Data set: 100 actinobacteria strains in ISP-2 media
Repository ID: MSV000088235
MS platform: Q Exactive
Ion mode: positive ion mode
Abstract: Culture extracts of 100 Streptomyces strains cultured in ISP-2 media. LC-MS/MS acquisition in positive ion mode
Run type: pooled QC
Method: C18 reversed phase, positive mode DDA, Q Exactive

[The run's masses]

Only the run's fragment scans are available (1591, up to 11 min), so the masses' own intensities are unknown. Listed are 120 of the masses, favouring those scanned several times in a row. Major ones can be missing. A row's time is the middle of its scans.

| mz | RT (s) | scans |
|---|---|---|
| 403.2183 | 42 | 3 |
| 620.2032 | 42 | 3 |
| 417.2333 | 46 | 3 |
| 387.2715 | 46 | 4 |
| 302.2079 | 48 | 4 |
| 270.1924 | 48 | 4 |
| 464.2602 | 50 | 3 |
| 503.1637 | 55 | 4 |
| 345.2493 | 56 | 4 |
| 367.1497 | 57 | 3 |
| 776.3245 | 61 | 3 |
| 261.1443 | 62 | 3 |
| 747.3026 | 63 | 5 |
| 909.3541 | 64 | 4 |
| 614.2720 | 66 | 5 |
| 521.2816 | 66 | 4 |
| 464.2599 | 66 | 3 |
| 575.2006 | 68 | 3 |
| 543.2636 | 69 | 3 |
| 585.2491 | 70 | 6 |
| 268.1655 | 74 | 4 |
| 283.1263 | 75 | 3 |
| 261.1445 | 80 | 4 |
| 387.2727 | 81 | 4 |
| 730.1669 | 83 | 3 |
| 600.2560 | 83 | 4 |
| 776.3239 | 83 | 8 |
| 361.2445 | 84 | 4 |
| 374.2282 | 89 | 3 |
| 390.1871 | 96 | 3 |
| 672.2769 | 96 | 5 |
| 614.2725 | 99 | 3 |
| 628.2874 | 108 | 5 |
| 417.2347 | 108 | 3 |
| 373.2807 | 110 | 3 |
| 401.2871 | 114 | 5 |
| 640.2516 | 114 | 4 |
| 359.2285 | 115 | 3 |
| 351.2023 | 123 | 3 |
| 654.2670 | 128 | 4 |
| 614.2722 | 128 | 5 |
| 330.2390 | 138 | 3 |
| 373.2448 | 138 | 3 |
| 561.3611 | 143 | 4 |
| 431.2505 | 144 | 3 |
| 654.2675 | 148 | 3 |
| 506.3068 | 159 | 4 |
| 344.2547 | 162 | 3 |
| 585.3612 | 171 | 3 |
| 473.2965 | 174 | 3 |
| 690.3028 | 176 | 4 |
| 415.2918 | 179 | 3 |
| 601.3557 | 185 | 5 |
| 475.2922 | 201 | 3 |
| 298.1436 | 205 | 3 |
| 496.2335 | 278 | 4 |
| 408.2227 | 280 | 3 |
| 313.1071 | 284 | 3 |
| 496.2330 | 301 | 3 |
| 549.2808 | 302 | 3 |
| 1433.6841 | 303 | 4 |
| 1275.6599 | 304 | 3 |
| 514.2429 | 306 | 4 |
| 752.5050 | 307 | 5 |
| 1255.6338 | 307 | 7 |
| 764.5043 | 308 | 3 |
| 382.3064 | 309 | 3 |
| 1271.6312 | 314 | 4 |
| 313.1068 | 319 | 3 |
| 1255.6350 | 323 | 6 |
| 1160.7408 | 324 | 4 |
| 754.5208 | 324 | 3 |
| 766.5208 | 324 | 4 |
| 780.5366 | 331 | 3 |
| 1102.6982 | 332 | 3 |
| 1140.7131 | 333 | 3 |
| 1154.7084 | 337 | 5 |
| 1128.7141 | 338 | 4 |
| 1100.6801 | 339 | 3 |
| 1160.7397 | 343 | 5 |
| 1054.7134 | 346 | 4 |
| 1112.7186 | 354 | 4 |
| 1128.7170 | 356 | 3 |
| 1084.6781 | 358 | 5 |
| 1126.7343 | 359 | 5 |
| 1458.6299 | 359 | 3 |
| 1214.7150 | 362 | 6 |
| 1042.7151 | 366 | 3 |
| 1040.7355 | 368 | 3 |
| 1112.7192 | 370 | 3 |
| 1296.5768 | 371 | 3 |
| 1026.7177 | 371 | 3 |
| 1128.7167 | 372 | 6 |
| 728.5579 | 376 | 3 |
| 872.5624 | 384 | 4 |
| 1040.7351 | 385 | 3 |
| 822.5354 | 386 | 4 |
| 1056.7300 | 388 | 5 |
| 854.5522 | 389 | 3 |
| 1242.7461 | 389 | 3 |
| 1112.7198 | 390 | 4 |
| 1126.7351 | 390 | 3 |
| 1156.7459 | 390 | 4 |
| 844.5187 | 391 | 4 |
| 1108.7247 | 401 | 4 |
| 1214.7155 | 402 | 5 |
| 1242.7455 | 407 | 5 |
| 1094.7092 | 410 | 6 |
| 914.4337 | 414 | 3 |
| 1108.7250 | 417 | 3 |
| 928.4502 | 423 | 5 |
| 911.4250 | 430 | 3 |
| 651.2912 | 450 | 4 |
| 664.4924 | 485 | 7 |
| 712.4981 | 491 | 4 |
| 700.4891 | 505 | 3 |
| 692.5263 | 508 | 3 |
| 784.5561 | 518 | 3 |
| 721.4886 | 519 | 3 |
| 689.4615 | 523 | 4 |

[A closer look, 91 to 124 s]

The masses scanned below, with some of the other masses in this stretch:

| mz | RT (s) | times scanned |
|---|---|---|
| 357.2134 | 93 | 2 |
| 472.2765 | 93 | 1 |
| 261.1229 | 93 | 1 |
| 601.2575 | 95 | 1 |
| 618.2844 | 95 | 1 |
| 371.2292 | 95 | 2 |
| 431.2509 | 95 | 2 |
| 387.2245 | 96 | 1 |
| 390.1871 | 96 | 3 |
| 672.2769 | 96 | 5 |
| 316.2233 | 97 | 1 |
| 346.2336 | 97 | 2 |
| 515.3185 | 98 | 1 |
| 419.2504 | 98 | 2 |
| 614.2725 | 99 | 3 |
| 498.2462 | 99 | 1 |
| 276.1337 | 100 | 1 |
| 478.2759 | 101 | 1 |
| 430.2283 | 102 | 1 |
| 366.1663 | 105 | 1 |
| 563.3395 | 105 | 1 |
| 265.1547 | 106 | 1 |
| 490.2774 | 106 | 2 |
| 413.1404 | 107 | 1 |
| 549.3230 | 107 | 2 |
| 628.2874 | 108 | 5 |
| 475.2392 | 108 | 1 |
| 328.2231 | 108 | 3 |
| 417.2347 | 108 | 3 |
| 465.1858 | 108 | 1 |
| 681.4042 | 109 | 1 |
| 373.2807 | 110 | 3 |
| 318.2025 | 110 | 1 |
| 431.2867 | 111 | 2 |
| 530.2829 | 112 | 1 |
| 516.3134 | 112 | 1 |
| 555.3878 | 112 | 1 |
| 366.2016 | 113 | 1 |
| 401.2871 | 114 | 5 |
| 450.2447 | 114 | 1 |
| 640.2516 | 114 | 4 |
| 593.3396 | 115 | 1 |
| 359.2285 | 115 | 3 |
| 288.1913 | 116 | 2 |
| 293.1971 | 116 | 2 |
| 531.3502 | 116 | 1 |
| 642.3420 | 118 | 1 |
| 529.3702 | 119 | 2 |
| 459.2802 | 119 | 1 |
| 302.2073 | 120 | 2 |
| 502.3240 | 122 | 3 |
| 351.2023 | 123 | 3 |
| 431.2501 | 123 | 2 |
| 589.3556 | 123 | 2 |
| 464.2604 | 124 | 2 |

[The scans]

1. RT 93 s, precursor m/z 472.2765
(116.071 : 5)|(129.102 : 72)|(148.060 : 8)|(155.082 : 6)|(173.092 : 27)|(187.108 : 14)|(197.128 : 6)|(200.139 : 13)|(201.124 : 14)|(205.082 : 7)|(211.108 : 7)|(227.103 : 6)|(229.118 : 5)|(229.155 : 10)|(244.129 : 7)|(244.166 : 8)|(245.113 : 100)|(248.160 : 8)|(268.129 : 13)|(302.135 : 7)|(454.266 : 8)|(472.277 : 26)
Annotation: Ion C21H38N5O7+, likely [M+H]+ of C21H37N5O7; structure open.
Peak formulas, by exact mass: 472.277: C21H38N5O7+ precursor; 454.266: C21H36N5O6+; 302.135: C12H20N3O6+; 268.129: C12H18N3O4+; 248.160: C10H22N3O4+; 245.113: C10H17N2O5+; 244.166: C11H22N3O3+; 244.129: C10H18N3O4+; 229.155: C11H21N2O3+; 229.118: C10H17N2O4+; 227.103: C10H15N2O4+; 211.108: C10H15N2O3+; 205.082: C7H13N2O5+; 201.124: C9H17N2O3+; 200.139: C9H18N3O2+; 197.128: C10H17N2O2+; 187.108: C8H15N2O3+; 173.092: C7H13N2O3+; 155.082: C7H11N2O2+; 148.060: C5H10NO4+; 129.102: C6H13N2O+; 116.071: C5H10NO2+

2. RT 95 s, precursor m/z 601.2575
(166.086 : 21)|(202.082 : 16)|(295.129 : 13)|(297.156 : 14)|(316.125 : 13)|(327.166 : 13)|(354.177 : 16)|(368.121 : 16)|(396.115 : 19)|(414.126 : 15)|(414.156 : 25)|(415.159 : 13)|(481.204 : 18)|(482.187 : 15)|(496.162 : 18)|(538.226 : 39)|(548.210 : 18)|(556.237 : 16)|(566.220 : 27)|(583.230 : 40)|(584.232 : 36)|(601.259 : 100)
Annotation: Ion C23H37N8O11+, likely [M+H]+ of C23H36N8O11; structure open. This scan alone may not settle the call.
Peak formulas, by exact mass: 601.259: C23H37N8O11+ precursor; 584.232: C23H34N7O11+; 566.220: C23H32N7O10+; 556.237: C22H34N7O10+; 548.210: C23H30N7O9+; 538.226: C22H32N7O9+; 481.204: C20H29N6O8+; 414.126: C15H20N5O9+; 396.115: C15H18N5O8+; 368.121: C14H18N5O7+; 327.166: C14H23N4O5+; 316.125: C11H18N5O6+; 297.156: C13H21N4O4+; 295.129: C14H19N2O5+; 202.082: C7H12N3O4+; 166.086: C9H12NO2+

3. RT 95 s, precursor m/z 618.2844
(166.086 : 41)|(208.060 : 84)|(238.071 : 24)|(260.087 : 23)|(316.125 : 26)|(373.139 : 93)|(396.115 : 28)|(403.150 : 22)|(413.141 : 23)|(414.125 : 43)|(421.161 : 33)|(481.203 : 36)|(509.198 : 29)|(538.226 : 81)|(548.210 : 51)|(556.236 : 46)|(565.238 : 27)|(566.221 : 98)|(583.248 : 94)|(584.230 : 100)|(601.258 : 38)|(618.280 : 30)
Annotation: Comes out with scan 2, and together they fit one molecule, C23H36N8O11, as [M+H]+ there and [M+NH4]+ here. The ion is then C23H40N9O11+.
Peak formulas, by exact mass: 618.280: C23H40N9O11+ precursor; 601.258: C23H37N8O11+; 583.248: C23H35N8O10+; 565.238: C23H33N8O9+; 556.236: C22H34N7O10+; 538.226: C22H32N7O9+; 509.198: C21H29N6O9+; 481.203: C20H29N6O8+; 414.125: C15H20N5O9+; 413.141: C15H21N6O8+; 396.115: C15H18N5O8+; 316.125: C11H18N5O6+; 260.087: C9H14N3O6+; 208.060: C10H10NO4+; 166.086: C9H12NO2+

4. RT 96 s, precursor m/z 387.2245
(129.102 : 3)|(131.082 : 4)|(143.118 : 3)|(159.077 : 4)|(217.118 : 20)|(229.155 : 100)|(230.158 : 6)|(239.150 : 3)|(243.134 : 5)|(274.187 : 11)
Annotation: Ion C17H31N4O6+, likely [M+H]+ of C17H30N4O6; structure open.
Peak formulas, by exact mass: 243.134: C11H19N2O4+; 229.155: C11H21N2O3+; 217.118: C9H17N2O4+; 131.082: C5H11N2O2+

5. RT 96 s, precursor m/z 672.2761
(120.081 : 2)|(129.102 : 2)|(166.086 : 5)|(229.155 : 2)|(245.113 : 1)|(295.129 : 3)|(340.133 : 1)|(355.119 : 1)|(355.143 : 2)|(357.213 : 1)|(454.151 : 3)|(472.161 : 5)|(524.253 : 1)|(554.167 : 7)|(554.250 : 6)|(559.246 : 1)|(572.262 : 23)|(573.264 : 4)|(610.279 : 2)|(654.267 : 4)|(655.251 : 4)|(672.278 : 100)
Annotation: Mass differences fit NH3 to 655.251, H2O to 654.267. Formula candidates: C32H37F3N7O6+, score 0.57; C33H42N3O12+, score 0.41. If right, neutral C32H36F3N7O6, [M+H]+. Under C32H37F3N7O6+: fragment formulas: 655.251 C32H34F3N6O6+, 654.267 C32H35F3N7O5+, 610.279 C30H37FN7O6+, 524.253 C30H33F3N3O2+, 229.155 C11H21N2O3+, 166.086 C9H12NO2+, 129.102 C6H13N2O+, 120.081 C8H10N+.

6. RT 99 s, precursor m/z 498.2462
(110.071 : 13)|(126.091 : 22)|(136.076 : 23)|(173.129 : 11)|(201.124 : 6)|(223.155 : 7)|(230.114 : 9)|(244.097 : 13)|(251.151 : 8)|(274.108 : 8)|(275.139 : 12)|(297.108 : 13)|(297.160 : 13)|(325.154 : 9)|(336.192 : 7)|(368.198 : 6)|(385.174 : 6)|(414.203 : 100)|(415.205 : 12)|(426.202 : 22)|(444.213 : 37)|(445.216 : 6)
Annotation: By mass alone: 173.129 C8H17N2O2+, 136.076 C8H10NO+, 126.091 C7H12NO+, 110.071 C5H8N3+. Commonly read as 136.076 (tyrosine immonium), though other structures fit.

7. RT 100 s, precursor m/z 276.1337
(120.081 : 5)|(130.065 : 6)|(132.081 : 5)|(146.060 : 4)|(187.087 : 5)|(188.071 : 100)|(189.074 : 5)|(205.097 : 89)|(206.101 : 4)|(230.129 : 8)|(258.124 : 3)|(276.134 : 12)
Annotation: Likely Alanyl-tryptophan, CC(N)C(=O)NC(Cc1c[nH]c2ccccc12)C(=O)O or a close isomer (C14H17N3O3, [M+H]+). Class: Carboxylic acids and derivatives.
Peak formulas, by exact mass: 276.134: C14H18N3O3+ precursor; 230.129: C13H16N3O+; 205.097: C11H13N2O2+; 188.071: C11H10NO2+; 187.087: C11H11N2O+; 132.081: C9H10N+; 130.065: C9H8N+; 120.081: C8H10N+

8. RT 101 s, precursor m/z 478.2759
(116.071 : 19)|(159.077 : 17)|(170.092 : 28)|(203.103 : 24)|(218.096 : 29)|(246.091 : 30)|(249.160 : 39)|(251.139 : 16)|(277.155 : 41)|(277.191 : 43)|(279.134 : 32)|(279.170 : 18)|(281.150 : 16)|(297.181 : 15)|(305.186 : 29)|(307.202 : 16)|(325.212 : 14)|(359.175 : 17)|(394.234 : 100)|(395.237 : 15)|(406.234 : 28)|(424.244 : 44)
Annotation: Mass differences fit 3 H2O to 424.244. By mass alone: 170.092 C7H12N3O2+, 159.077 C6H11N2O3+, 116.071 C5H10NO2+.

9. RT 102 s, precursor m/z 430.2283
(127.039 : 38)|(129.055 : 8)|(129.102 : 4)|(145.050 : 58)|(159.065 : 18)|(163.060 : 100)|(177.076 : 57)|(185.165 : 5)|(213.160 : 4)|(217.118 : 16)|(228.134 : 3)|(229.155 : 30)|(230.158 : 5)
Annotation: Tentative composition C17H36NO11+.
Peak formulas, by exact mass: 177.076: C7H13O5+; 163.060: C6H11O5+; 159.065: C7H11O4+; 145.050: C6H9O4+; 129.055: C6H9O3+; 127.039: C6H7O3+

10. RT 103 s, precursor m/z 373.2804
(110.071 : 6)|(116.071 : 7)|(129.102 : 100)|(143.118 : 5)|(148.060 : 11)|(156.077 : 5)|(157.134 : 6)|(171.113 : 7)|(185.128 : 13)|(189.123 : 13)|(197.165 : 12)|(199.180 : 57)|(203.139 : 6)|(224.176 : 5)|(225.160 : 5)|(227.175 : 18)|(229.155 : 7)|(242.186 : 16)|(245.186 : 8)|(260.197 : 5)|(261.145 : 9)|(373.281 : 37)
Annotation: Tentatively Leu-Lys-Leu, CC(C)CC(N)C(=O)NC(CCCCN)C(=O)NC(CC(C)C)C(=O)O or a related isomer (C18H36N4O4, [M+H]+).
Peak formulas, by exact mass: 373.281: C18H37N4O4+ precursor; 260.197: C12H26N3O3+; 245.186: C12H25N2O3+; 242.186: C12H24N3O2+; 229.155: C11H21N2O3+; 227.175: C12H23N2O2+; 225.160: C12H21N2O2+; 224.176: C12H22N3O+; 203.139: C9H19N2O3+; 199.180: C11H23N2O+; 197.165: C11H21N2O+; 189.123: C8H17N2O3+; 185.128: C9H17N2O2+; 171.113: C8H15N2O2+; 157.134: C8H17N2O+; 156.077: C6H10N3O2+; 148.060: C5H10NO4+; 143.118: C7H15N2O+; 129.102: C6H13N2O+; 116.071: C5H10NO2+; 110.071: C5H8N3+

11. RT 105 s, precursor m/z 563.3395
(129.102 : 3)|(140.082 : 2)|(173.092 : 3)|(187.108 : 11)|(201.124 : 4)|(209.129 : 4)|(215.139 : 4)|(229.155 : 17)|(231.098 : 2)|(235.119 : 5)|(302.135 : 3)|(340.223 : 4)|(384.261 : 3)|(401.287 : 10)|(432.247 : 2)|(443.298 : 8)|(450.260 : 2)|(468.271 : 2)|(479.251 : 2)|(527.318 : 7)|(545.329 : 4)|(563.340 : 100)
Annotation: Ion C24H47N6O9+, likely [M+H]+ of C24H46N6O9; structure open. This scan alone may not settle the call.
Peak formulas, by exact mass: 563.340: C24H47N6O9+ precursor; 545.329: C24H45N6O8+; 527.318: C24H43N6O7+; 468.271: C23H38N3O7+; 450.260: C23H36N3O6+; 443.298: C20H39N6O5+; 401.287: C18H37N6O4+; 384.261: C18H34N5O4+; 340.223: C17H30N3O4+; 302.135: C12H20N3O6+; 235.119: C11H15N4O2+; 231.098: C9H15N2O5+; 229.155: C11H21N2O3+; 215.139: C10H19N2O3+; 209.129: C11H17N2O2+; 201.124: C9H17N2O3+; 187.108: C8H15N2O3+; 173.092: C7H13N2O3+; 140.082: C6H10N3O+; 129.102: C6H13N2O+

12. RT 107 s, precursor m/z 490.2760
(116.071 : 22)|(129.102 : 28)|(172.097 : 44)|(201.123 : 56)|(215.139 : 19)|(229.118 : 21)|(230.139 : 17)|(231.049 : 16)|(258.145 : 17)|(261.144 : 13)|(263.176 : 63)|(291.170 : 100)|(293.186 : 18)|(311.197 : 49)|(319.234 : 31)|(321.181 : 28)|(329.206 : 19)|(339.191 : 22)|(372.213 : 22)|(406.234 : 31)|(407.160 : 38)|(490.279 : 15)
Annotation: By mass alone: 172.097 C8H14NO3+, 129.102 C6H13N2O+, 116.071 C5H10NO2+.

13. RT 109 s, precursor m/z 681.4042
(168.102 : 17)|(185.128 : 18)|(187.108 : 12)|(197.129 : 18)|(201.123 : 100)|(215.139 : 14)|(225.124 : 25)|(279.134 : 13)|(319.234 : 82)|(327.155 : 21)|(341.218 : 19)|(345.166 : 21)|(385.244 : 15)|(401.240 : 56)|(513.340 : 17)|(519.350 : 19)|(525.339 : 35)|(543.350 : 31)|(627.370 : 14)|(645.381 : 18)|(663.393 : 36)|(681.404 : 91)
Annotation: Mass differences fit H2O to 663.393, C6H10O5 to 519.350.

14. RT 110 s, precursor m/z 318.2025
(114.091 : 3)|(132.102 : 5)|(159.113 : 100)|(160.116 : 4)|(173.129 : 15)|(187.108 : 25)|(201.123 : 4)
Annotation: Ion C14H28N3O5+, likely [M+H]+ of C14H27N3O5; structure open. Class: Carboxylic acids and derivatives.
Peak formulas, by exact mass: 201.123: C9H17N2O3+; 187.108: C8H15N2O3+; 173.129: C8H17N2O2+; 159.113: C7H15N2O2+; 132.102: C6H14NO2+
Structure candidates for C14H27N3O5 [M+H]+, most likely first: Ser-Val-Leu, CC(C)CC(NC(=O)C(NC(=O)C(N)CO)C(C)C)C(=O)O 0.25; Ser-Val-Ile, CCC(C)C(NC(=O)C(NC(=O)C(N)CO)C(C)C)C(=O)O 0.12; other 0.63

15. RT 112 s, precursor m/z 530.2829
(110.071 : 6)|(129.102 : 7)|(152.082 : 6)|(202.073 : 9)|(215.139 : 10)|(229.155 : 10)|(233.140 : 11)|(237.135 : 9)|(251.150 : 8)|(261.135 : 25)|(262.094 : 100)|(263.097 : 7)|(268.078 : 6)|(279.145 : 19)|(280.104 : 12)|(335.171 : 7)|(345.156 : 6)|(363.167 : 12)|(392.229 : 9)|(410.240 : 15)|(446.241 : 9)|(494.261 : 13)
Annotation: Mass differences fit 2 H2O to 494.261. By mass alone: 152.082 C7H10N3O+, 129.102 C6H13N2O+, 110.071 C5H8N3+.

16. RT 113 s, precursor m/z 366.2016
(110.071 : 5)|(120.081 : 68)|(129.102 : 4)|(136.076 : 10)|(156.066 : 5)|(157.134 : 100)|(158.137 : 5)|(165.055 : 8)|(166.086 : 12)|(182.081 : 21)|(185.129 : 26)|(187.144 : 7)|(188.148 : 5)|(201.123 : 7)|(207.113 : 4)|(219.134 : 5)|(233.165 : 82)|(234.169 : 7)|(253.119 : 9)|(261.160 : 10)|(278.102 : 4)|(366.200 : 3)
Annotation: Tentatively Leu-Ser-Phe, CC(C)CC(N)C(=O)NC(CO)C(=O)NC(Cc1ccccc1)C(=O)O or a related isomer (C18H27N3O5, [M+H]+). Class: Polypeptides.
Peak formulas, by exact mass: 366.200: C18H28N3O5+ precursor; 261.160: C15H21N2O2+; 253.119: C12H17N2O4+; 233.165: C14H21N2O+; 219.134: C9H19N2O4+; 201.123: C9H17N2O3+; 187.144: C9H19N2O2+; 185.129: C9H17N2O2+; 182.081: C9H12NO3+; 166.086: C9H12NO2+; 165.055: C9H9O3+; 157.134: C8H17N2O+; 156.066: C7H10NO3+; 136.076: C8H10NO+; 129.102: C6H13N2O+; 120.081: C8H10N+; 110.071: C5H8N3+

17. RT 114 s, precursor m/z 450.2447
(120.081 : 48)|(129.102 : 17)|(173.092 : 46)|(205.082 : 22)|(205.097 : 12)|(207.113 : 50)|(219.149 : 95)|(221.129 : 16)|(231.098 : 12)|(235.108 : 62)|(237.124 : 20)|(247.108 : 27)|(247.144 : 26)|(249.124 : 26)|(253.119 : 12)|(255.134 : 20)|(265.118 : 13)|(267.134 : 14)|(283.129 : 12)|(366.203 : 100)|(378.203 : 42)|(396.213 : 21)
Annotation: Mass differences fit 3 H2O to 396.213. By mass alone: 173.092 C7H13N2O3+, 129.102 C6H13N2O+, 120.081 C8H10N+. Commonly read as 120.081 (phenylalanine immonium), though other structures fit. Formula candidates: C19H36N3O9+, score 0.20.

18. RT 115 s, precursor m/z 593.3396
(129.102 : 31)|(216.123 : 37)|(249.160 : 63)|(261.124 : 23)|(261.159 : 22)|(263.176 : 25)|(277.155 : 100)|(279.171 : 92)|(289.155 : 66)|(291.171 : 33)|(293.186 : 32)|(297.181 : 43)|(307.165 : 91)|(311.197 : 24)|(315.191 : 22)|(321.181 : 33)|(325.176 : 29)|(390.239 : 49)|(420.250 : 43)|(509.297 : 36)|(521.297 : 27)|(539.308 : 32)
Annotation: Mass differences fit 3 H2O to 539.308. By mass alone: 129.102 C6H13N2O+. Formula candidates: C26H49N4O11+, score 0.14.

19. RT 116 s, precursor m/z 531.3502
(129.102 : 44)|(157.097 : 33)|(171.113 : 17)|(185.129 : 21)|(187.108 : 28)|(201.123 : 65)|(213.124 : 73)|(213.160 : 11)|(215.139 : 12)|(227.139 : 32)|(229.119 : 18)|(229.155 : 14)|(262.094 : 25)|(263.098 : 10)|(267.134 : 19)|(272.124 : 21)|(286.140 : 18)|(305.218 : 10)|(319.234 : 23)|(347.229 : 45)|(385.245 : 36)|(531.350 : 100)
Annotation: Ion C24H47N6O7+, likely [M+H]+ of C24H46N6O7; structure open. This scan alone may not settle the call.
Peak formulas, by exact mass: 531.350: C24H47N6O7+ precursor; 385.245: C18H33N4O5+; 347.229: C15H31N4O5+; 319.234: C14H31N4O4+; 305.218: C13H29N4O4+; 286.140: C12H20N3O5+; 272.124: C11H18N3O5+; 267.134: C13H19N2O4+; 262.094: C11H12N5O3+; 229.155: C11H21N2O3+; 229.119: C10H17N2O4+; 227.139: C11H19N2O3+; 215.139: C10H19N2O3+; 213.160: C11H21N2O2+; 213.124: C10H17N2O3+; 201.123: C9H17N2O3+; 187.108: C8H15N2O3+; 185.129: C9H17N2O2+; 171.113: C8H15N2O2+; 157.097: C7H13N2O2+; 129.102: C6H13N2O+

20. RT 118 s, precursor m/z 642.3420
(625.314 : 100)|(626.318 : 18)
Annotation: Mass differences fit NH3 to 625.314. Formula candidates: C39H48NO7+, score 0.65.

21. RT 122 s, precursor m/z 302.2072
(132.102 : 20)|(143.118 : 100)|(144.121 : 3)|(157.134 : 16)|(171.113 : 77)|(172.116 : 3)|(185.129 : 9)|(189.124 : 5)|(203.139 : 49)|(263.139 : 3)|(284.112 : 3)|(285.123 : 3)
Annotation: Ion C14H28N3O4+, likely [M+H]+ of C14H27N3O4; structure open. Class: Polypeptides.
Peak formulas, by exact mass: 203.139: C9H19N2O3+; 189.124: C8H17N2O3+; 185.129: C9H17N2O2+; 171.113: C8H15N2O2+; 157.134: C8H17N2O+; 143.118: C7H15N2O+; 132.102: C6H14NO2+
Structure candidates for C14H27N3O4 [M+H]+, most likely first: Val-Ala-Ile, CCC(C)C(NC(=O)C(C)NC(=O)C(N)C(C)C)C(=O)O 0.12; Val-Ala-Leu, CC(C)CC(NC(=O)C(C)NC(=O)C(N)C(C)C)C(=O)O 0.09; other 0.79

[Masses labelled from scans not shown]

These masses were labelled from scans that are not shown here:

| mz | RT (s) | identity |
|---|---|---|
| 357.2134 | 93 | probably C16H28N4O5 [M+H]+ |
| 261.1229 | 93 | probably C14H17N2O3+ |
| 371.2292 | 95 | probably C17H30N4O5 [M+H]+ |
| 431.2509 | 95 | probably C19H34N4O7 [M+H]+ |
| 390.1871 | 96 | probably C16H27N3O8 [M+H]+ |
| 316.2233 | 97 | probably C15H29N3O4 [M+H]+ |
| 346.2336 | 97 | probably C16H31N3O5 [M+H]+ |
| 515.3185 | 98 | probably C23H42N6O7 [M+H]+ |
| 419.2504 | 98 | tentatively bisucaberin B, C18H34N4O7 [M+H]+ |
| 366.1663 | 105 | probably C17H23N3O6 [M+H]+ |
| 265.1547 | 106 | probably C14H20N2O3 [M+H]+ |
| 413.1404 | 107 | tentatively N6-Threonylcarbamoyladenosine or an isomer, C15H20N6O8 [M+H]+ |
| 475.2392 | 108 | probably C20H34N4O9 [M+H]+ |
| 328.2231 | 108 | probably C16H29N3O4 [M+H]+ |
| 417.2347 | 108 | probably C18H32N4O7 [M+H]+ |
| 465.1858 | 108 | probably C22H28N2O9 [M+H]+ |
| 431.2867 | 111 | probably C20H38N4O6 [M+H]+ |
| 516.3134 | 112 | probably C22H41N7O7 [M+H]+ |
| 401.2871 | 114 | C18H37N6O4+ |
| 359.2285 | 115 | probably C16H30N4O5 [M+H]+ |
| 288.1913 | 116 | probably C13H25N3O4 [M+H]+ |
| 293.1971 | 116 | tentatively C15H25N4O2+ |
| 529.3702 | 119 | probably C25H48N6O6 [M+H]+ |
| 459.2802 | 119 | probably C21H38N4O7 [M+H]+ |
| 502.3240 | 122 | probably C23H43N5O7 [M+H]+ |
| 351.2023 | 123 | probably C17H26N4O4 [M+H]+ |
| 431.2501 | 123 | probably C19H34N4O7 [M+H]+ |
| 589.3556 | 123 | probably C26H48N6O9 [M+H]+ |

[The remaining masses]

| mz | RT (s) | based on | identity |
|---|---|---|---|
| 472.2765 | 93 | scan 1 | probably C21H37N5O7 [M+H]+ |
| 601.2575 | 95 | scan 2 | probably C23H36N8O11 [M+H]+ |
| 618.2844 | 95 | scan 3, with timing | probably [M+NH4]+ of the molecule that gives 601.2575 (C23H36N8O11) |
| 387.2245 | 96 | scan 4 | probably C17H30N4O6 [M+H]+ |
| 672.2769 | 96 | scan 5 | not assigned |
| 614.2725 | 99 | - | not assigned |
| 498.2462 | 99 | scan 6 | not assigned |
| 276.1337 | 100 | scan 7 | likely Alanyl-tryptophan or an isomer, C14H17N3O3 [M+H]+ |
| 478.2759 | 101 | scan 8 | not assigned |
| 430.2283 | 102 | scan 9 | tentatively C17H36NO11+ |
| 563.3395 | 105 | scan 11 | probably C24H46N6O9 [M+H]+ |
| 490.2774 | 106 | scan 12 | not assigned |
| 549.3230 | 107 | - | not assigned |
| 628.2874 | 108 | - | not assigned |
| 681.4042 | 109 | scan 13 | not assigned |
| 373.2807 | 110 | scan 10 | tentatively Leu-Lys-Leu or an isomer, C18H36N4O4 [M+H]+ |
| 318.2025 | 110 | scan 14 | probably C14H27N3O5 [M+H]+ |
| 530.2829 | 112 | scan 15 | not assigned |
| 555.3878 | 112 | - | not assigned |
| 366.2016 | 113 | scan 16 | tentatively Leu-Ser-Phe or an isomer, C18H27N3O5 [M+H]+ |
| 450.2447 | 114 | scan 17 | not assigned |
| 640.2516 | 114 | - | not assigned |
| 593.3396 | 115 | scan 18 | not assigned |
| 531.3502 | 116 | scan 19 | probably C24H46N6O7 [M+H]+ |
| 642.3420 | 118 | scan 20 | not assigned |
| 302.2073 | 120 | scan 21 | probably C14H27N3O4 [M+H]+ |
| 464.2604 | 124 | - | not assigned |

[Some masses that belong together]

- At 95 s, 2 masses probably come from one molecule, C23H36N8O11: 601.2575 [M+H]+ and 618.2844 [M+NH4]+.